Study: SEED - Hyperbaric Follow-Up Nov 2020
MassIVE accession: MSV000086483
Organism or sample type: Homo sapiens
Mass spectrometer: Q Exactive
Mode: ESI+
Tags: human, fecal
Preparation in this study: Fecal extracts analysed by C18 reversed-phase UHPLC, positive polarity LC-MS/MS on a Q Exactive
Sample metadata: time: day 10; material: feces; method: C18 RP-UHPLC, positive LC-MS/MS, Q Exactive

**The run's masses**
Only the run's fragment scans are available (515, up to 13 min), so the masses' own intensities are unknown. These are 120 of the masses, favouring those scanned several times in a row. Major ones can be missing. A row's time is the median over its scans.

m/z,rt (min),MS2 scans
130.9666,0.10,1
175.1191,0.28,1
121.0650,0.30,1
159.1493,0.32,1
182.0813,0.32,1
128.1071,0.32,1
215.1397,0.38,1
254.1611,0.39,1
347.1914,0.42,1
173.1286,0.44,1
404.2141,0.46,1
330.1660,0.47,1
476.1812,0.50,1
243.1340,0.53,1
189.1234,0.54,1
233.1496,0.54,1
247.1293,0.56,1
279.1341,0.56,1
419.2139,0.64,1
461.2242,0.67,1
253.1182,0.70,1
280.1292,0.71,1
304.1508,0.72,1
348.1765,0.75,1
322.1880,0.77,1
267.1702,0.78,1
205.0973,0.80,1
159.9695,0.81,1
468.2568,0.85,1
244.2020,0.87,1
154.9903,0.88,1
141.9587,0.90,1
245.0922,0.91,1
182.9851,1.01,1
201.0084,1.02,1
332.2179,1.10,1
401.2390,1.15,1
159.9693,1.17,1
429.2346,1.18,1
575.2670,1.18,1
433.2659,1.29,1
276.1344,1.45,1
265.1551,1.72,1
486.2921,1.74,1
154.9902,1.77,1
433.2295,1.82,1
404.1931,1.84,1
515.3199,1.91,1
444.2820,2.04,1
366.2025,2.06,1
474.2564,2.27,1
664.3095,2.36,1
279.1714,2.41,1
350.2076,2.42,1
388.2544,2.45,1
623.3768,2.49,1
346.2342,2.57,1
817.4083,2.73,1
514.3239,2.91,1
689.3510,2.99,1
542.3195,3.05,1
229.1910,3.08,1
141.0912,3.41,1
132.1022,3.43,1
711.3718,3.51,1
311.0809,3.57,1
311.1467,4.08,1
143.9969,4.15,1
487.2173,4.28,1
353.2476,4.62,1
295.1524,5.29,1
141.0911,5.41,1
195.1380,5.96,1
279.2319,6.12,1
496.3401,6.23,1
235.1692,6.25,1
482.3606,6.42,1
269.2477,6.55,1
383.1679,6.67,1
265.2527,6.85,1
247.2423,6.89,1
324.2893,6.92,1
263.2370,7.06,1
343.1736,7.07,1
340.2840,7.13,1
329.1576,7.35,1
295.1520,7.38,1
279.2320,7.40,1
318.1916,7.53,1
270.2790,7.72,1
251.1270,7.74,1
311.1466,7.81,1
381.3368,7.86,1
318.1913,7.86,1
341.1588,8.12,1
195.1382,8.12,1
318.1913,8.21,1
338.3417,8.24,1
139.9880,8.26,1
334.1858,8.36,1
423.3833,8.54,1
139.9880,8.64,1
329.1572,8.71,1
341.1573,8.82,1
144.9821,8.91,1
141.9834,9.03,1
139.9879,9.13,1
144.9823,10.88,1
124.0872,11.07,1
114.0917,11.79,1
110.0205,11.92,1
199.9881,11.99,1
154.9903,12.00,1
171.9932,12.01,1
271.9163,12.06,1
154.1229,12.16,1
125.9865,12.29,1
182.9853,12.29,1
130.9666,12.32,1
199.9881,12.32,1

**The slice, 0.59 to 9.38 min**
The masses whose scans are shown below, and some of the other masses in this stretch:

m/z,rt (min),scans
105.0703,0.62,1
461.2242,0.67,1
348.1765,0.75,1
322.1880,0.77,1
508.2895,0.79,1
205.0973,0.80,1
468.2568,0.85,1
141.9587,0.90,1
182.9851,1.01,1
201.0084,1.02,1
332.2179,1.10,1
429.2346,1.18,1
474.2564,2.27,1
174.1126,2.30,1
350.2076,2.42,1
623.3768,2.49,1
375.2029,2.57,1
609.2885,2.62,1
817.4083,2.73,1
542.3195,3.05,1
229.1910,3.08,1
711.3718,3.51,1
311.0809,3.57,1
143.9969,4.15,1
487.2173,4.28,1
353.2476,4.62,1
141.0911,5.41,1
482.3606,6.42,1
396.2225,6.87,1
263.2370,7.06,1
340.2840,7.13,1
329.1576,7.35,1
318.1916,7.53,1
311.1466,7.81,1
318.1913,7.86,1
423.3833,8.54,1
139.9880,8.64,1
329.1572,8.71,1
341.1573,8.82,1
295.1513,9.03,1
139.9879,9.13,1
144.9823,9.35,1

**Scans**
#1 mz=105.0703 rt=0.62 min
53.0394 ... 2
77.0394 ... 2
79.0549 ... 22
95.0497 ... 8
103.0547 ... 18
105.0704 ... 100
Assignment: Ion formula C8H9+; adduct and structure open.

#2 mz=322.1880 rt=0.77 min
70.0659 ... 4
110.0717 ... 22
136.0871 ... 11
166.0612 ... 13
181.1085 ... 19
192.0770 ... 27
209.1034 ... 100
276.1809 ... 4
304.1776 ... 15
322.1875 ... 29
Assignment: Precursor loses H2O to 304.1776. Ranked ion formulas (unconfirmed): C15H24N5O3+, score 0.78. Top candidate: [M+H]+ of C15H23N5O3. If C15H24N5O3+: fragments: 304.1776 C15H22N5O2+, 209.1034 C9H13N4O2+, 192.0770 C9H10N3O2+, 181.1085 C8H13N4O+, 166.0612 C7H8N3O2+, 136.0871 C7H10N3+, 110.0717 C5H8N3+, 70.0659 C4H8N+. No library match.

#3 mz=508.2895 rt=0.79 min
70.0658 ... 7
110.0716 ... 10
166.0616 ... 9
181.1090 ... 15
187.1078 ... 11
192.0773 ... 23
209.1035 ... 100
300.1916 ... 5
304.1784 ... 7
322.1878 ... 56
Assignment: Likely formula C23H37N7O6 ([M+H]+, ion C23H38N7O6+).
Peak formulas, by exact mass:
70.0658 = C4H8N+
110.0716 = C5H8N3+
166.0616 = C7H8N3O2+
181.1090 = C8H13N4O+
187.1078 = C8H15N2O3+
192.0773 = C9H10N3O2+
304.1784 = C15H22N5O2+
322.1878 = C15H24N5O3+ loss of C8H14N2O3

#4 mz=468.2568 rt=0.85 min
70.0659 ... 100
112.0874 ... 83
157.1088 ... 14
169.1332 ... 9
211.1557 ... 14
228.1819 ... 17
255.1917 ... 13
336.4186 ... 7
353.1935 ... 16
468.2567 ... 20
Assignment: Low-mass fragments fit 157.1088 C6H13N4O+, 112.0874 C5H10N3+. No formula scored well. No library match.

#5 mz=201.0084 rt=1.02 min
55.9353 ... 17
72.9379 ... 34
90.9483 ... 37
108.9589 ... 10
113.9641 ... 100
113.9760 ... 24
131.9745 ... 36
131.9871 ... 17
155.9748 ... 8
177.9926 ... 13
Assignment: Reads as inorganic or metal-containing ion.

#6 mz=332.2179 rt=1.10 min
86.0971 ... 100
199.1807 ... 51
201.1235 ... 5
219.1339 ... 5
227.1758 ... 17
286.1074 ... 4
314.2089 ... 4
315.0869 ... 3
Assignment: Likely formula C15H29N3O5 ([M+H]+, ion C15H30N3O5+).
Possible structures for C15H29N3O5 [M+H]+ (probability):
Ile-Ile-Ser, CCC(C)C(N)C(=O)NC(C(=O)NC(CO)C(=O)O)C(C)CC (0.09)
Ile-Leu-Ser, CCC(C)C(N)C(=O)NC(CC(C)C)C(=O)NC(CO)C(=O)O (0.08)
Leu-Ile-Ser, CCC(C)C(NC(=O)C(N)CC(C)C)C(=O)NC(CO)C(=O)O (0.07)
Leu-Leu-Ser, CC(C)CC(N)C(=O)NC(CC(C)C)C(=O)NC(CO)C(=O)O (0.05)
not listed (0.71)
Peak formulas, by exact mass:
86.0971 = C5H12N+
199.1807 = C11H23N2O+ loss of C4H7NO4
201.1235 = C9H17N2O3+ loss of C6H13NO2
219.1339 = C9H19N2O4+ loss of C6H11NO
227.1758 = C12H23N2O2+ loss of C3H7NO3

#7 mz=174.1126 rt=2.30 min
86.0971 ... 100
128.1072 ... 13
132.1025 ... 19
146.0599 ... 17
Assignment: Tentatively N-acetyl-l-leucine, CC(=O)NC(CC(C)C)C(=O)O or a related isomer (C8H15NO3, [M+H]+). Likely class: Carboxylic acids and derivatives.
Peak formulas, by exact mass:
86.0971 = C5H12N+ loss of C3H4O3
128.1072 = C7H14NO+ loss of CH2O2
132.1025 = C6H14NO2+ loss of C2H2O

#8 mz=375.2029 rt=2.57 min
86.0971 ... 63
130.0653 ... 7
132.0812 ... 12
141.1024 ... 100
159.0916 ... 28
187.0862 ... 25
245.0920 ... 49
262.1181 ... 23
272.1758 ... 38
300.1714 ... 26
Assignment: Tentatively CCC(C)C(N)C(=O)NC(Cc1c[nH]c2ccccc12)C(=O)NCC(=O)O or a related isomer (C19H26N4O4, [M+H]+).
Peak formulas, by exact mass:
86.0971 = C5H12N+
130.0653 = C9H8N+
132.0812 = C9H10N+
141.1024 = C7H13N2O+
159.0916 = C10H11N2+
187.0862 = C11H11N2O+ loss of C8H16N2O3
245.0920 = C13H13N2O3+ loss of C6H14N2O
272.1758 = C16H22N3O+ loss of C3H5NO3
300.1714 = C17H22N3O2+ loss of C2H5NO2

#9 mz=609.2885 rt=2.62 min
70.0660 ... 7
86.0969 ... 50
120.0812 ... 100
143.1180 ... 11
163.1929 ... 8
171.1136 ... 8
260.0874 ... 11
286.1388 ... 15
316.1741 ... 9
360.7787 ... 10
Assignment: Low-mass fragments fit 171.1136 C8H15N2O2+, 143.1180 C7H15N2O+, 120.0812 C8H10N+, 86.0969 C5H12N+. No formula scored well. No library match.

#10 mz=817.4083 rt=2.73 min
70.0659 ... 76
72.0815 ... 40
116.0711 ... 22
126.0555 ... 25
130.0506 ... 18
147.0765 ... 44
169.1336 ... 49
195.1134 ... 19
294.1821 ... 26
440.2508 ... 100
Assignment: Low-mass fragments fit 169.1336 C9H17N2O+, 147.0765 C5H11N2O3+, 130.0506 C5H8NO3+, 126.0555 C6H8NO2+, 116.0711 C5H10NO2+. No formula scored well. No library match.

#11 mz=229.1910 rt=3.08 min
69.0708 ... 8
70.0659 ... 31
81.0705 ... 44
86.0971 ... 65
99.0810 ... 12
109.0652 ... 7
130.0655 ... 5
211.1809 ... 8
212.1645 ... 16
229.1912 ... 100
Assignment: Likely formula C12H24N2O2 ([M+H]+, ion C12H25N2O2+).
Possible structures for C12H24N2O2 [M+H]+ (probability):
CC(=O)CCCCC(=O)NCCCCCN (in silico) (0.10)
NCCCCCNC(=O)CCCCCC=O (in silico) (0.07)
not listed (0.83)
Peak formulas, by exact mass:
69.0708 = C5H9+ loss of C7H16N2O2
70.0659 = C4H8N+ loss of C8H17NO2
81.0705 = C6H9+ loss of C6H16N2O2
86.0971 = C5H12N+ loss of C7H13NO2
99.0810 = C6H11O+ loss of C6H14N2O
109.0652 = C7H9O+
211.1809 = C12H23N2O+ loss of H2O
212.1645 = C12H22NO2+ loss of NH3
229.1912 = C12H25N2O2+ precursor

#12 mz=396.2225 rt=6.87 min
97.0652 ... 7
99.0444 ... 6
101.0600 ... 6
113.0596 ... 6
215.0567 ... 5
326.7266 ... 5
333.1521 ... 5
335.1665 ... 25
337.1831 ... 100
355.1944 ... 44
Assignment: Low-mass fragments fit 113.0596 C6H9O2+, 101.0600 C5H9O2+, 99.0444 C5H7O2+, 97.0652 C6H9O+. No formula scored well. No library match.

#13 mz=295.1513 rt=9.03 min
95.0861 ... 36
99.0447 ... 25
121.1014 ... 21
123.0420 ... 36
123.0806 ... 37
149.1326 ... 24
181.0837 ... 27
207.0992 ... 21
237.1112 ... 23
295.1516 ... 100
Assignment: Ion formula probably C14H24NaO5+. Another ion of the same compound would help confirm this.
Peak formulas, by exact mass:
95.0861 = C7H11+
99.0447 = C5H7O2+ loss of C9H17NaO3
121.1014 = C9H13+ loss of C5H11NaO5
123.0420 = C5H8NaO2+ loss of C9H16O3
123.0806 = C8H11O+ loss of C6H13NaO4
149.1326 = C11H17+ loss of C3H7NaO5
181.0837 = C8H14NaO3+ loss of C6H10O2
207.0992 = C10H16NaO3+ loss of C4H8O2
237.1112 = C11H18NaO4+ loss of C3H6O
295.1516 = C14H24NaO5+ precursor

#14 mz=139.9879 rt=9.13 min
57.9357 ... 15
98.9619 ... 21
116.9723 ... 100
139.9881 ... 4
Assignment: Reads as inorganic or metal-containing ion.

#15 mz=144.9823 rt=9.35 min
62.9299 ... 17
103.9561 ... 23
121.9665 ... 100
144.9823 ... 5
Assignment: Reads as inorganic or metal-containing ion.

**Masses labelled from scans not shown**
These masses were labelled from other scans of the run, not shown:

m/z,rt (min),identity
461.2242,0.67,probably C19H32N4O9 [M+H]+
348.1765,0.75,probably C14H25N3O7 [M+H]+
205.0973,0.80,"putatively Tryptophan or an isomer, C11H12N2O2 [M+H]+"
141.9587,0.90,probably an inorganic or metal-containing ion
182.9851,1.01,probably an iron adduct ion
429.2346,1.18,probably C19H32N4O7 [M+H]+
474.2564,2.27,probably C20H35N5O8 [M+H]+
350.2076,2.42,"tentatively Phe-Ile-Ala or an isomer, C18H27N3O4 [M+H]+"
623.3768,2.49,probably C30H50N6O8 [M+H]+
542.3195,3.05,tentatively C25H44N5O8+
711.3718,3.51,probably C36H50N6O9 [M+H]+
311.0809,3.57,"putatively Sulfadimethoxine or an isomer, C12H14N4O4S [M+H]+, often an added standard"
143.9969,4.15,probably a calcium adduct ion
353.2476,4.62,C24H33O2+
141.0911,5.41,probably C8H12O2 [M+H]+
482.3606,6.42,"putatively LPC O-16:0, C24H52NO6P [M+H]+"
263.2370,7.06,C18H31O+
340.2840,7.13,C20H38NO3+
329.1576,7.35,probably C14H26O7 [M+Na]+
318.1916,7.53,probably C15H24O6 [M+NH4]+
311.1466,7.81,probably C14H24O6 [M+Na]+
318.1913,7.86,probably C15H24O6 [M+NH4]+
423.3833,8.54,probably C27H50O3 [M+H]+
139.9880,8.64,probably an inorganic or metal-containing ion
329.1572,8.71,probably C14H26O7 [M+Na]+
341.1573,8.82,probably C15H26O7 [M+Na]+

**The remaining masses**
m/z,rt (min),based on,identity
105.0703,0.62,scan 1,probably C8H9+
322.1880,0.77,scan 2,unknown
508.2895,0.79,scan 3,probably C23H37N7O6 [M+H]+
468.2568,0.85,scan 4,unknown
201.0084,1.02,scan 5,probably an inorganic or metal-containing ion
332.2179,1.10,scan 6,probably C15H29N3O5 [M+H]+
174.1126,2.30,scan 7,"tentatively N-acetyl-l-leucine or an isomer, C8H15NO3 [M+H]+"
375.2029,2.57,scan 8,"tentatively CCC(C)C(N)C(=O)NC(Cc1c[nH]c2ccccc12)C(=O)NCC(=O)O or an isomer, C19H26N4O4 [M+H]+"
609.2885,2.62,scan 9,unknown
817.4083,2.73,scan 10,unknown
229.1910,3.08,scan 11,probably C12H24N2O2 [M+H]+
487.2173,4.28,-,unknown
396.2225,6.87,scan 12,unknown
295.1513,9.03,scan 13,tentatively C14H24NaO5+
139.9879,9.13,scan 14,probably an inorganic or metal-containing ion
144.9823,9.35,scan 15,probably an inorganic or metal-containing ion